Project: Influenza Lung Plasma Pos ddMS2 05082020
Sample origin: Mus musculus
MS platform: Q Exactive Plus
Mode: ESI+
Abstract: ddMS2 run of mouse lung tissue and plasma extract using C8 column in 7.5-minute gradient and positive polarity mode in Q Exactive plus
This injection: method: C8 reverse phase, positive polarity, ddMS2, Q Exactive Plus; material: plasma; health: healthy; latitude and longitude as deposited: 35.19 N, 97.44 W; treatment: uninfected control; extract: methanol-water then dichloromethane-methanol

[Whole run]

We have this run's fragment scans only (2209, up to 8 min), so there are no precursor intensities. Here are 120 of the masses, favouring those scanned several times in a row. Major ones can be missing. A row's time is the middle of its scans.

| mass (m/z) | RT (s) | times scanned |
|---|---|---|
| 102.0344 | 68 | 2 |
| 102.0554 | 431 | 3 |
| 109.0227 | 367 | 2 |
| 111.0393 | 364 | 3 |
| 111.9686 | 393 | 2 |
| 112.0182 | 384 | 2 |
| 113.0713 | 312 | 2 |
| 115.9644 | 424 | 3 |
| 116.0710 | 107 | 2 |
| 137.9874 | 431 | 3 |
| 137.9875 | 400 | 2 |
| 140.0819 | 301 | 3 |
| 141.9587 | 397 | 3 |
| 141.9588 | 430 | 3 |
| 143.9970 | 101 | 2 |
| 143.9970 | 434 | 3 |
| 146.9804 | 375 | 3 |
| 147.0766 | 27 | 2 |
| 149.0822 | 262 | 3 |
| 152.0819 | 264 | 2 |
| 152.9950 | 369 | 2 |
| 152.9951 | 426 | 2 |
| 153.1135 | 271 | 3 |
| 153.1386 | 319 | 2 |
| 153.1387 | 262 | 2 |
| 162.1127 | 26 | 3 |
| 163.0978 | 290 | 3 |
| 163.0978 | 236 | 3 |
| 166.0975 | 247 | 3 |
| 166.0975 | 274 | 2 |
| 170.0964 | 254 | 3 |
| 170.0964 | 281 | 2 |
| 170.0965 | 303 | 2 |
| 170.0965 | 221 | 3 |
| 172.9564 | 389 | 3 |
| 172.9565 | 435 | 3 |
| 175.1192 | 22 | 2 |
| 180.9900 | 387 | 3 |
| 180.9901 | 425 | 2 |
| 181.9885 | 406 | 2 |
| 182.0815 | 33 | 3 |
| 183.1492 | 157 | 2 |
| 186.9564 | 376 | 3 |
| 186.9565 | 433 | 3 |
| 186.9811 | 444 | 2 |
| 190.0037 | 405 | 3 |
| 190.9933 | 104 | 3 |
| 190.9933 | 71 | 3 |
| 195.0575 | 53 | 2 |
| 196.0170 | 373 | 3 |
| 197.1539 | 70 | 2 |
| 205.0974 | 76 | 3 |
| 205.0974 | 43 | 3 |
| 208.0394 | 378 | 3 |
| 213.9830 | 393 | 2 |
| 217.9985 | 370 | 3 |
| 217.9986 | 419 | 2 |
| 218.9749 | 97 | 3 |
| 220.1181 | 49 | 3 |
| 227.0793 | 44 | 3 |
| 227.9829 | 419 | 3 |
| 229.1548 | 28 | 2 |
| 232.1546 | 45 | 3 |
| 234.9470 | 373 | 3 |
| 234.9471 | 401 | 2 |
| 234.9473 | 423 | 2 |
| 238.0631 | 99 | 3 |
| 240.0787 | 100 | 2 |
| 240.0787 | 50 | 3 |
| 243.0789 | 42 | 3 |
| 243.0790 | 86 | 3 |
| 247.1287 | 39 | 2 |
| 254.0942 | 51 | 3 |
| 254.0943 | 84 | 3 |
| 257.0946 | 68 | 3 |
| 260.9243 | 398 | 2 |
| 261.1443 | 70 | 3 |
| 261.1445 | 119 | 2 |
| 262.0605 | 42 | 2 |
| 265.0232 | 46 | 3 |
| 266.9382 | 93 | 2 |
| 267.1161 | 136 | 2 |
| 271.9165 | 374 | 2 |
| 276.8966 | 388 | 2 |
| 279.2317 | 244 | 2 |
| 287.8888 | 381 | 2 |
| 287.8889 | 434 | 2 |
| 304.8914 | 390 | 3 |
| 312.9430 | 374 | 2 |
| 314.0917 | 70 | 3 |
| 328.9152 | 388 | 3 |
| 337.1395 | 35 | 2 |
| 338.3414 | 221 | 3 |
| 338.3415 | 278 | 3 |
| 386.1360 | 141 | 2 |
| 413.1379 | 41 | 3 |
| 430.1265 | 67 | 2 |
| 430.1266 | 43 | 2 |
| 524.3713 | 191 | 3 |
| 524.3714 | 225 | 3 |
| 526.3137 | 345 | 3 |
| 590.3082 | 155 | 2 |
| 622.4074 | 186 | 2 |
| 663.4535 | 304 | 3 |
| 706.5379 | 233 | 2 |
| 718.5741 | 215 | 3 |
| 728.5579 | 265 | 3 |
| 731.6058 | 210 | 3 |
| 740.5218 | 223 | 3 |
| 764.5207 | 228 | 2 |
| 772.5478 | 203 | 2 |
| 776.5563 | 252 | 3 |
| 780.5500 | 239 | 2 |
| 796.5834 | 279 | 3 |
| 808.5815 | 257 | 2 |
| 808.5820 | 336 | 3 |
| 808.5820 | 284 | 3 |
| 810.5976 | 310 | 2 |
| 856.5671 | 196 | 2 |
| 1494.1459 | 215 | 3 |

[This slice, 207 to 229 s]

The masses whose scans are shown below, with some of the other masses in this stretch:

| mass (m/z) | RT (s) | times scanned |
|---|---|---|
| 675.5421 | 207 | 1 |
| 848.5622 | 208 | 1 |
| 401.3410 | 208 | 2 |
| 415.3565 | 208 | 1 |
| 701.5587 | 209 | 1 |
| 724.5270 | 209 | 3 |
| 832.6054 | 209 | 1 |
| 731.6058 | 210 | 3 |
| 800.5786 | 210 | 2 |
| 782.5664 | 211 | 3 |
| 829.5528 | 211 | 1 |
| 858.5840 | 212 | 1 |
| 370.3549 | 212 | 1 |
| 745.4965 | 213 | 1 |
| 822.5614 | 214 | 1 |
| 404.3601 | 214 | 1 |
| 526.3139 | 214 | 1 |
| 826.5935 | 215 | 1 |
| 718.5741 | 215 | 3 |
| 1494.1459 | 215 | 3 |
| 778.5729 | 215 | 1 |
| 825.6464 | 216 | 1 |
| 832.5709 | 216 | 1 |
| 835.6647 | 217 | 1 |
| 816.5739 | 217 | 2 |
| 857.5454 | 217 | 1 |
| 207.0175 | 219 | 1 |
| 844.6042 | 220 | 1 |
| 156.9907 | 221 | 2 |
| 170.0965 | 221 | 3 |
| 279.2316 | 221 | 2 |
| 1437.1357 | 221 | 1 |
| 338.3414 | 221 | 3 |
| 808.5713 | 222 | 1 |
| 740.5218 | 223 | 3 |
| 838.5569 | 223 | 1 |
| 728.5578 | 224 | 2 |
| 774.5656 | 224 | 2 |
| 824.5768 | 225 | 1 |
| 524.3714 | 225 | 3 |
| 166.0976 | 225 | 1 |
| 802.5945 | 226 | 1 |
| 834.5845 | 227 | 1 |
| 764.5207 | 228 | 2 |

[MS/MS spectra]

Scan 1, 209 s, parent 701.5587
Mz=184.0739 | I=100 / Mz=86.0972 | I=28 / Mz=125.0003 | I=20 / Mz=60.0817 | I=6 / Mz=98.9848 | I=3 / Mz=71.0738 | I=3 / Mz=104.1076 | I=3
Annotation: Level 3: SM 34:2;O2 | C39H77N2O6P | [M+H]+.
Assigned peaks:
- 60.0817: C3H10N+
- 86.0972: C5H12N+
- 125.0003: C2H6O4P+
- 184.0739: C5H15NO4P+

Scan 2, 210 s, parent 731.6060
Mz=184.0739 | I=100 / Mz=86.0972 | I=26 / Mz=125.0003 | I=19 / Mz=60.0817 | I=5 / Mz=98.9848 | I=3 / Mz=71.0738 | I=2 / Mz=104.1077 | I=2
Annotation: Fragments are those of a sphingomyelin. Mass fits SM 36:1;O2, C41H83N2O6P, as [M+H]+. Sum composition; the individual chains are not resolved.
Assigned peaks:
- 60.0817: C3H10N+
- 86.0972: C5H12N+
- 125.0003: C2H6O4P+
- 184.0739: C5H15NO4P+

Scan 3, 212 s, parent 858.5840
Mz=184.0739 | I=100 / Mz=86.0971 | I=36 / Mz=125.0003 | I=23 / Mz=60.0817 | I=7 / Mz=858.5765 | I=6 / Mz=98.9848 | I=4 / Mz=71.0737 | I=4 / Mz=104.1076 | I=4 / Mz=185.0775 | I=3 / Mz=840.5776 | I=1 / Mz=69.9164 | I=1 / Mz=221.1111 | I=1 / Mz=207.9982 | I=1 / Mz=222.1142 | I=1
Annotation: Ion formula probably C46H85NO11P+. Class: Glycerophospholipids.
Assigned peaks:
- 60.0817: C3H10N+
- 86.0971: C5H12N+
- 98.9848: H4O4P+
- 125.0003: C2H6O4P+
- 184.0739: C5H15NO4P+

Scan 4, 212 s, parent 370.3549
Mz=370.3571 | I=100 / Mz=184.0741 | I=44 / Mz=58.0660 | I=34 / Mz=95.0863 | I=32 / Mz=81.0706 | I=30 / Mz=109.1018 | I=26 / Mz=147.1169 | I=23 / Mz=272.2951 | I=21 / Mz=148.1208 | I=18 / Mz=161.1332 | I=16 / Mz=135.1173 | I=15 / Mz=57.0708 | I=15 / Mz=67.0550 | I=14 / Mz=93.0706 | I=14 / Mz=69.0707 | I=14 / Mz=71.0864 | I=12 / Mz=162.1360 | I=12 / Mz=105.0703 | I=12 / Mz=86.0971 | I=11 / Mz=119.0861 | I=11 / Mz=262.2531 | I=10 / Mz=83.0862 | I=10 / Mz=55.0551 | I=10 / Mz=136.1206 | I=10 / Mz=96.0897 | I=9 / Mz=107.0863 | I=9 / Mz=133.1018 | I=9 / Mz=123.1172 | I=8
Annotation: Fragments with one fitting formula: 161.1332 C12H17+, 135.1173 C10H15+, 133.1018 C10H13+, 123.1172 C9H15+, 119.0861 C9H11+, 109.1018 C8H13+, 107.0863 C8H11+, 105.0703 C8H9+, 95.0863 C7H11+, 93.0706 C7H9+, 86.0971 C5H12N+, 83.0862 C6H11+, 81.0706 C6H9+, 71.0864 C5H11+, 69.0707 C5H9+, 67.0550 C5H7+, 58.0660 C3H8N+, 57.0708 C4H9+, 55.0551 C4H7+.

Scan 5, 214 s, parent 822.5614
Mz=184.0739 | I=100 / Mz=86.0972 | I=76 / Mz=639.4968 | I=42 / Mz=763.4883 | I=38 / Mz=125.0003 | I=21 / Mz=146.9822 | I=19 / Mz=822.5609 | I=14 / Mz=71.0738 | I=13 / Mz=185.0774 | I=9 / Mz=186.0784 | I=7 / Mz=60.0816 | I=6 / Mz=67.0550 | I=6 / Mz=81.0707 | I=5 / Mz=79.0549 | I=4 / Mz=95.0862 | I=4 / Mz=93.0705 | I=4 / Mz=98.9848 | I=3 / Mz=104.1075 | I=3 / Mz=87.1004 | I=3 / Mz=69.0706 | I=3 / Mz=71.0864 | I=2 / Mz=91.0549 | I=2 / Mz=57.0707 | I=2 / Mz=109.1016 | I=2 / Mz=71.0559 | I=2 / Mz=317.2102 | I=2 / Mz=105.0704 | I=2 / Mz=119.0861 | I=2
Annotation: Ion formula probably C46H81NO9P+. This spectrum alone may not be enough to confirm it.
Assigned peaks:
- 60.0816: C3H10N+
- 67.0550: C5H7+
- 79.0549: C6H7+
- 81.0707: C6H9+
- 86.0972: C5H12N+
- 125.0003: C2H6O4P+
- 184.0739: C5H15NO4P+
- 822.5609: precursor

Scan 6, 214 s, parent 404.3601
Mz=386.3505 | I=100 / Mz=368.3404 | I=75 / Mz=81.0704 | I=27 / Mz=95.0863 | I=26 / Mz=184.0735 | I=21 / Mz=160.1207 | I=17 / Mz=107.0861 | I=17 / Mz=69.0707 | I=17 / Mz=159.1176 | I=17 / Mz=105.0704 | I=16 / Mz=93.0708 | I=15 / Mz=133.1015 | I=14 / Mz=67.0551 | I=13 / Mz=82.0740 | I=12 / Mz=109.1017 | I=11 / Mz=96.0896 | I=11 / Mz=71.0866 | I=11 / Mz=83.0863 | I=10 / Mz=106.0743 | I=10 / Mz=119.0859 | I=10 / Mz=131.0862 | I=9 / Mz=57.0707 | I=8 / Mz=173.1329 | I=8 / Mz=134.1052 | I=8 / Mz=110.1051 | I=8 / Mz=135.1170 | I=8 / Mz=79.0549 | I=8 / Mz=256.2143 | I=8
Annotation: Ion formula probably C27H47O2+. What was isolated is the M+1 isotope of that ion.

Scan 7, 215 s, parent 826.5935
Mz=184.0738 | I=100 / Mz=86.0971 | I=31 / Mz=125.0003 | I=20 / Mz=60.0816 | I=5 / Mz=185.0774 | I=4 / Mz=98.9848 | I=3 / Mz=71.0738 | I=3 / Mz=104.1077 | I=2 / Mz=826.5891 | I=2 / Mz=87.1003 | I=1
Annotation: Ion C46H85NO9P+, likely [M+H]+ of C46H84NO9P; structure open. Class: Glycerophospholipids.
Assigned peaks:
- 60.0816: C3H10N+
- 86.0971: C5H12N+
- 125.0003: C2H6O4P+
- 184.0738: C5H15NO4P+

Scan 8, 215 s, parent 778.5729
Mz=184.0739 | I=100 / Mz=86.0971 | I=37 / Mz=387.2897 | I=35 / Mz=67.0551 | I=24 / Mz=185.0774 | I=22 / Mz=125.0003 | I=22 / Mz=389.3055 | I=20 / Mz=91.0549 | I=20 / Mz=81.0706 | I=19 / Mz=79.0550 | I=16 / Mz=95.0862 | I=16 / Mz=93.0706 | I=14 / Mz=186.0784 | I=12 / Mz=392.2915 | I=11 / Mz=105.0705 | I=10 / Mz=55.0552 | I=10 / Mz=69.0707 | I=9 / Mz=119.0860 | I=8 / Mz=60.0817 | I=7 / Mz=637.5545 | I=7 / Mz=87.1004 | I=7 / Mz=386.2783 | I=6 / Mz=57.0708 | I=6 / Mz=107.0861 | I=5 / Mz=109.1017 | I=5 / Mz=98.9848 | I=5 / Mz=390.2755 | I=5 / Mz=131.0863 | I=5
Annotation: Composition C45H81NO7P+; not identified further. Class: Glycerophospholipids.
Assigned peaks:
- 55.0552: C4H7+
- 57.0708: C4H9+
- 60.0817: C3H10N+
- 67.0551: C5H7+
- 69.0707: C5H9+
- 79.0550: C6H7+
- 81.0706: C6H9+
- 86.0971: C5H12N+
- 91.0549: C7H7+
- 93.0706: C7H9+
- 95.0862: C7H11+
- 98.9848: H4O4P+
- 105.0705: C8H9+
- 107.0861: C8H11+
- 109.1017: C8H13+
- 119.0860: C9H11+
- 125.0003: C2H6O4P+
- 131.0863: C10H11+
- 184.0739: C5H15NO4P+
- 389.3055: C25H41O3+

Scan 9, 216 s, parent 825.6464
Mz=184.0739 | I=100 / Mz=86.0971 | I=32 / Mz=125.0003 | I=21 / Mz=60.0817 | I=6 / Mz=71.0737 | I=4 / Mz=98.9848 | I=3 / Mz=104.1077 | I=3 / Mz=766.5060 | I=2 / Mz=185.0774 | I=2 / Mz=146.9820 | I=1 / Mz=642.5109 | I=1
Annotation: Fragments with one fitting formula: 86.0971 C5H12N+, 60.0817 C3H10N+.

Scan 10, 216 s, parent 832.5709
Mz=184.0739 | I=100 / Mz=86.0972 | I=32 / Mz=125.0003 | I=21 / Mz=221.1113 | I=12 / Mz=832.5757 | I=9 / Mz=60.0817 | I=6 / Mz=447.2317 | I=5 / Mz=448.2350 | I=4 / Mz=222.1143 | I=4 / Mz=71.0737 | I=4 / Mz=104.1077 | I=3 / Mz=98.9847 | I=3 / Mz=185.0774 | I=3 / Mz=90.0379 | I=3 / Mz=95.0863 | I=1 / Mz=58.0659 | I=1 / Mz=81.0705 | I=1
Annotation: Ion C44H83NO11P+, likely [M+H]+ of C44H82NO11P; structure open. Class: Glycerophospholipids.
Assigned peaks:
- 60.0817: C3H10N+
- 86.0972: C5H12N+
- 125.0003: C2H6O4P+
- 184.0739: C5H15NO4P+
- 447.2317: C25H36O5P+
- 832.5757: precursor
Structure candidates for C44H82NO11P [M+H]+, most likely first:
- p-isopgf2-pc, CCCCCCCCCCCCCCCC(=O)OCC(COP(=O)([O-])OCC[N+](C)(C)C)OC(=O)CCCC=CCC1C(O)CC(O)C1C=CC(O)CCCCC, p=11%
- CCCCCCCCCCCCCCCC(=O)OC(COC(=O)CCCCCCC1C(O)CC(=O)C1C=CC(O)CCCCC)COP(=O)([O-])OCC[N+](C)(C)C, p=3%
- none of these, p=86%

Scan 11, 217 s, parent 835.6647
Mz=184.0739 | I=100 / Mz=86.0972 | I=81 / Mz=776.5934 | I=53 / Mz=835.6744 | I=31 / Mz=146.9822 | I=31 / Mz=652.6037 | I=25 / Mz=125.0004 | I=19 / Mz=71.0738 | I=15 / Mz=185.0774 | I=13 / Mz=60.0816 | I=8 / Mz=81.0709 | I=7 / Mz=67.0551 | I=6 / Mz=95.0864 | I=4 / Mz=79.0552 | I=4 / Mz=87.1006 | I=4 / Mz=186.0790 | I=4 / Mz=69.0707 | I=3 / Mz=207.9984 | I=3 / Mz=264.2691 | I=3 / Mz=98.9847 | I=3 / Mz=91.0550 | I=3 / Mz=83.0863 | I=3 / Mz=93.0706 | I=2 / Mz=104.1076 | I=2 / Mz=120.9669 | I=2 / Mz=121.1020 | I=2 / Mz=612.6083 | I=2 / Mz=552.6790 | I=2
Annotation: Composition C47H93N2NaO6P+; not identified further. Class: Sphingolipids.
Assigned peaks:
- 60.0816: C3H10N+
- 67.0551: C5H7+
- 79.0552: C6H7+
- 81.0709: C6H9+
- 86.0972: C5H12N+
- 95.0864: C7H11+
- 146.9822: C2H5NaO4P+
- 835.6744: precursor

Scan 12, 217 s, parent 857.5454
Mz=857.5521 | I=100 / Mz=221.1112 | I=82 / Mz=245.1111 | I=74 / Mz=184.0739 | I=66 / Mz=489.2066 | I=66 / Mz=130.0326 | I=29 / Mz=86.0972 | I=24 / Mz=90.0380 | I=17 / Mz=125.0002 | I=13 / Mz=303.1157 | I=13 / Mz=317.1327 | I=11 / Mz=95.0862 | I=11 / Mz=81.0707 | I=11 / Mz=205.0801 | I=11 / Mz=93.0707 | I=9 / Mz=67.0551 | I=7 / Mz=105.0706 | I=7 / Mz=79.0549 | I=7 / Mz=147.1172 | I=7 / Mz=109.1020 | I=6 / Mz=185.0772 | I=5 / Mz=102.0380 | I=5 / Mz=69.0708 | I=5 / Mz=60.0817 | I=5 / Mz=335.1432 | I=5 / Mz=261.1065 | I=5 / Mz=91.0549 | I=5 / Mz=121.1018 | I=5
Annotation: Fragments with one fitting formula: 147.1172 C11H15+, 121.1018 C9H13+, 109.1020 C8H13+, 105.0706 C8H9+, 95.0862 C7H11+, 93.0707 C7H9+, 91.0549 C7H7+, 86.0972 C5H12N+, 81.0707 C6H9+, 79.0549 C6H7+, 69.0708 C5H9+, 67.0551 C5H7+, 60.0817 C3H10N+.

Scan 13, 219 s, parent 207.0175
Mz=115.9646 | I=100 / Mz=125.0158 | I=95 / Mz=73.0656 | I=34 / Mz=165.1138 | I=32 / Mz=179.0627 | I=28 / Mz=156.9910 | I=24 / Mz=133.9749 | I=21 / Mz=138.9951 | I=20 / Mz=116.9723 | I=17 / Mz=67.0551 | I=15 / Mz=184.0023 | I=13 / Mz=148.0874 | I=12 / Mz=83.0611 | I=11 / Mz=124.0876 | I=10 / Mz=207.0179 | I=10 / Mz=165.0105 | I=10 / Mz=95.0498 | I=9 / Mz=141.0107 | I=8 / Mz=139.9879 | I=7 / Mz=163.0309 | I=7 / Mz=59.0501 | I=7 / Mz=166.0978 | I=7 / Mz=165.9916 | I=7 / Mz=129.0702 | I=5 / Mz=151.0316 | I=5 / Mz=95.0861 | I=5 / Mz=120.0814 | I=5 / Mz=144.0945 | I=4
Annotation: Fragments with one fitting formula: 83.0611 C4H7N2+, 59.0501 C3H7O+.

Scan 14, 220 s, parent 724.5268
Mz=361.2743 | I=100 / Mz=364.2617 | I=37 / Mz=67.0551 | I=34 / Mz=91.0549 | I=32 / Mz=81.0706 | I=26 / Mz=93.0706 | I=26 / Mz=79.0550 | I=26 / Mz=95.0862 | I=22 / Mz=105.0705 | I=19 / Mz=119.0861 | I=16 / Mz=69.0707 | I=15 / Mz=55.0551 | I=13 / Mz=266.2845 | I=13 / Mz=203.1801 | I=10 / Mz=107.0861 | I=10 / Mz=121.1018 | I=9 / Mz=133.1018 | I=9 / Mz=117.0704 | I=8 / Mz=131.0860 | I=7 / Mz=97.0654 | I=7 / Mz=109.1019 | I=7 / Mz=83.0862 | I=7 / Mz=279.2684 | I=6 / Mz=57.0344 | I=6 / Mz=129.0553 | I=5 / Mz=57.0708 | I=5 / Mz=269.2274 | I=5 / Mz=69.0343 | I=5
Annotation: Composition C41H75NO7P+; not identified further. Class: Glycerophospholipids.
Assigned peaks:
- 55.0551: C4H7+
- 57.0344: C3H5O+
- 57.0708: C4H9+
- 67.0551: C5H7+
- 69.0343: C4H5O+
- 69.0707: C5H9+
- 79.0550: C6H7+
- 81.0706: C6H9+
- 83.0862: C6H11+
- 91.0549: C7H7+
- 93.0706: C7H9+
- 95.0862: C7H11+
- 97.0654: C6H9O+
- 105.0705: C8H9+
- 107.0861: C8H11+
- 109.1019: C8H13+
- 117.0704: C9H9+
- 119.0861: C9H11+
- 121.1018: C9H13+
- 129.0553: C6H9O3+
- 131.0860: C10H11+
- 133.1018: C10H13+
- 203.1801: C15H23+
- 269.2274: C20H29+
- 361.2743: C23H37O3+
- 364.2617: C18H39NO4P+

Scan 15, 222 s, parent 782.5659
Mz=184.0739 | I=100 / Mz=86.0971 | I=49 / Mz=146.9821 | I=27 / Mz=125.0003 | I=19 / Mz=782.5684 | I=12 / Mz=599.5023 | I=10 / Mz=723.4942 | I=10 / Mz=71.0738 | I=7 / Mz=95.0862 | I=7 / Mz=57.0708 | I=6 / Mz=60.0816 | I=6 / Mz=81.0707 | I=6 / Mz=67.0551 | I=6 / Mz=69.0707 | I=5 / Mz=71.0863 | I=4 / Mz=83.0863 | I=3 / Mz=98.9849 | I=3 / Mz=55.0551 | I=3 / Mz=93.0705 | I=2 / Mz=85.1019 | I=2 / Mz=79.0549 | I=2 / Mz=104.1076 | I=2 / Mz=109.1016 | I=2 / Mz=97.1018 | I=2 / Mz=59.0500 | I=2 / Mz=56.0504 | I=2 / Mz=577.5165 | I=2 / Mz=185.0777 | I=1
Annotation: Composition C42H82NNaO8P+; not identified further. Class: Glycerophospholipids.
Assigned peaks:
- 57.0708: C4H9+
- 60.0816: C3H10N+
- 67.0551: C5H7+
- 69.0707: C5H9+
- 81.0707: C6H9+
- 86.0971: C5H12N+
- 95.0862: C7H11+
- 146.9821: C2H5NaO4P+
- 599.5023: C37H68NaO4+ (loss of C5H14NO4P)
- 782.5684: precursor

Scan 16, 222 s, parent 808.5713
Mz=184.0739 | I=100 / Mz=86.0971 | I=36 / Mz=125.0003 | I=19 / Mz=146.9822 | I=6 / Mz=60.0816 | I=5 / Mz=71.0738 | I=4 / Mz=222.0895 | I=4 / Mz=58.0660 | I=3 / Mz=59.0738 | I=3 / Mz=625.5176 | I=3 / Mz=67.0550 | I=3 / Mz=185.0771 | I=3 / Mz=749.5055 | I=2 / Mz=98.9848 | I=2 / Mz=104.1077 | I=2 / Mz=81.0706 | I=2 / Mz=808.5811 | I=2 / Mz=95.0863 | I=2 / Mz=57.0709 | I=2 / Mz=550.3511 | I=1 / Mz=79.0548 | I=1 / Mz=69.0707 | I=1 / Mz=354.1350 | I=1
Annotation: [M+H]+ of C42H82NO11P; a weak lead is CCCCCCCCCCCCCCCC(=O)OCC(COP(=O)([O-])OCC[N+](C)(C)C)OC(=O)CCCCCCCC1OOC(CCCCCCCC)O1 or something close to it. Class: Glycerophospholipids.
Assigned peaks:
- 60.0816: C3H10N+
- 86.0971: C5H12N+
- 125.0003: C2H6O4P+
- 184.0739: C5H15NO4P+
- 808.5811: precursor
Structure candidates for C42H82NO11P [M+H]+, most likely first:
- CCCCCCCCCCCCCCCC(=O)OCC(COP(=O)([O-])OCC[N+](C)(C)C)OC(=O)CCCCCCCC1OOC(CCCCCCCC)O1, p=33%
- none of these, p=67%

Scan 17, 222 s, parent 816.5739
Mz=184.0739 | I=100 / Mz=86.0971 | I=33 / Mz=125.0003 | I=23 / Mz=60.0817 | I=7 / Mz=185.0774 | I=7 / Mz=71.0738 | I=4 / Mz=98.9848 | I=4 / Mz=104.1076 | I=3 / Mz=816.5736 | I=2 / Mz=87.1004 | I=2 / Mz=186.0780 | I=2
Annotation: Ion formula probably C44H83NO10P+. Class: Glycerophospholipids.
Assigned peaks:
- 60.0817: C3H10N+
- 86.0971: C5H12N+
- 125.0003: C2H6O4P+
- 184.0739: C5H15NO4P+
- 816.5736: precursor

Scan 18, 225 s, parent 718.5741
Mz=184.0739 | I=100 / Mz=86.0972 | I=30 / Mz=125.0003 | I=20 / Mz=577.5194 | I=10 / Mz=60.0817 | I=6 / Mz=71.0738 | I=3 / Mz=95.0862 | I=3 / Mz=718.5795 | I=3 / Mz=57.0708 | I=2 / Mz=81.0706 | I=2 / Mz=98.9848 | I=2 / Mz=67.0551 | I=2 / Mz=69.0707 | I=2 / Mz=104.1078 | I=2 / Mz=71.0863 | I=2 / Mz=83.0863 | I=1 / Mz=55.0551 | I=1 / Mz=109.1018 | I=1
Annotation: Level 3: PC O-32:1 | C40H80NO7P | [M+H]+.
Assigned peaks:
- 60.0817: C3H10N+
- 86.0972: C5H12N+
- 125.0003: C2H6O4P+
- 184.0739: C5H15NO4P+
- 718.5795: precursor

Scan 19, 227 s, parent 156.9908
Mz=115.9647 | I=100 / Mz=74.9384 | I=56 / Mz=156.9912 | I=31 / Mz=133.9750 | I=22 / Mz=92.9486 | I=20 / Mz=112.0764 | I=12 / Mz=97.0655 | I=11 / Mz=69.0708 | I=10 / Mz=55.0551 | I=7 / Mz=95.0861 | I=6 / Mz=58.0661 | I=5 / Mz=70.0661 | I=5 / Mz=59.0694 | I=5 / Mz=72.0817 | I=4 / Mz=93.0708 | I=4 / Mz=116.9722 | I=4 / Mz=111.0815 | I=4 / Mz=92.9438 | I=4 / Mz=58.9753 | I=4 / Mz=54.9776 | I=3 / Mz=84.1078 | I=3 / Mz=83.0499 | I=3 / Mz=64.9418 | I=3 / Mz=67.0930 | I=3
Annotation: Reads as inorganic or metal-containing ion.

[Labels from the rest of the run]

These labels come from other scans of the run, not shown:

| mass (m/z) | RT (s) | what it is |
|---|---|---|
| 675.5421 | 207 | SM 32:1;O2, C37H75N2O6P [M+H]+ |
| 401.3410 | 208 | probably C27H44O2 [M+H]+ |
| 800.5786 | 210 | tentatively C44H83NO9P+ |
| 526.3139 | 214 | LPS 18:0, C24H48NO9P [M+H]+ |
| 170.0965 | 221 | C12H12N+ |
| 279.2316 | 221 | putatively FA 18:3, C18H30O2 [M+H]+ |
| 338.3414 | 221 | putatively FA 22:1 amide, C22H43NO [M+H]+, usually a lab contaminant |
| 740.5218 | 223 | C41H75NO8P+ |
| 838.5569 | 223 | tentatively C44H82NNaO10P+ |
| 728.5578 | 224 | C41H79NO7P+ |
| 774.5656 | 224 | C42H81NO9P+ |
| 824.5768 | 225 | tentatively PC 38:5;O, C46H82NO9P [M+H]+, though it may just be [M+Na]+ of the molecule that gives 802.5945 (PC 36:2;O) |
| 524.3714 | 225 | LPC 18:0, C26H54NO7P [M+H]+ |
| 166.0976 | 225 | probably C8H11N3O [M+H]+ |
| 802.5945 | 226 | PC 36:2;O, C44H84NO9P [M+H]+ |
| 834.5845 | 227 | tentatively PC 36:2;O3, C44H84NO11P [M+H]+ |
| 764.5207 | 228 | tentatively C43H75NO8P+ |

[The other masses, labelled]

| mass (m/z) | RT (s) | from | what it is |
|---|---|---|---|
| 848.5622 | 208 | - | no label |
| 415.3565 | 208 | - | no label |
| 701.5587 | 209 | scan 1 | SM 34:2;O2, C39H77N2O6P [M+H]+ |
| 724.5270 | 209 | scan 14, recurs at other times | C41H75NO7P+ (perhaps background, or a peak's tail) |
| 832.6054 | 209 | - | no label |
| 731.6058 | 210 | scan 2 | SM 36:1;O2, C41H83N2O6P [M+H]+ |
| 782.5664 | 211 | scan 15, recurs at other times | C42H82NNaO8P+ (perhaps background, or a peak's tail) |
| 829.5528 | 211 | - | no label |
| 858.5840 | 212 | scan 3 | tentatively C46H85NO11P+ |
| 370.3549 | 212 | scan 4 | no label |
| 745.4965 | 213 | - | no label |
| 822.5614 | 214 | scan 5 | tentatively C46H81NO9P+ |
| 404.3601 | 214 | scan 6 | perhaps an isotope peak of C27H47O2+ |
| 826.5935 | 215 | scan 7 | probably C46H84NO9P [M+H]+ |
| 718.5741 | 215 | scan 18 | PC O-32:1, C40H80NO7P [M+H]+ |
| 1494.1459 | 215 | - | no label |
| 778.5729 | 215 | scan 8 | C45H81NO7P+ |
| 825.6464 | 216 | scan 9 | no label |
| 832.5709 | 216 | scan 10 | probably C44H82NO11P [M+H]+ |
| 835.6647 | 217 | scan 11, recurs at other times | C47H93N2NaO6P+ (perhaps background, or a peak's tail) |
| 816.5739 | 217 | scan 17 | tentatively C44H83NO10P+ |
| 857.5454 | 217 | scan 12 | no label |
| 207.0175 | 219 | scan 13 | no label |
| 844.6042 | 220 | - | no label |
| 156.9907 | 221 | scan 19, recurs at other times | probably an inorganic or metal-containing ion (perhaps background, or a peak's tail) |
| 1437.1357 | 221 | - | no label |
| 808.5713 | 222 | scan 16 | tentatively CCCCCCCCCCCCCCCC(=O)OCC(COP(=O)([O-])OCC[N+](C)(C)C)OC(=O)CCCCCCCC1OOC(CCCCCCCC)O1 or an isomer, C42H82NO11P [M+H]+ |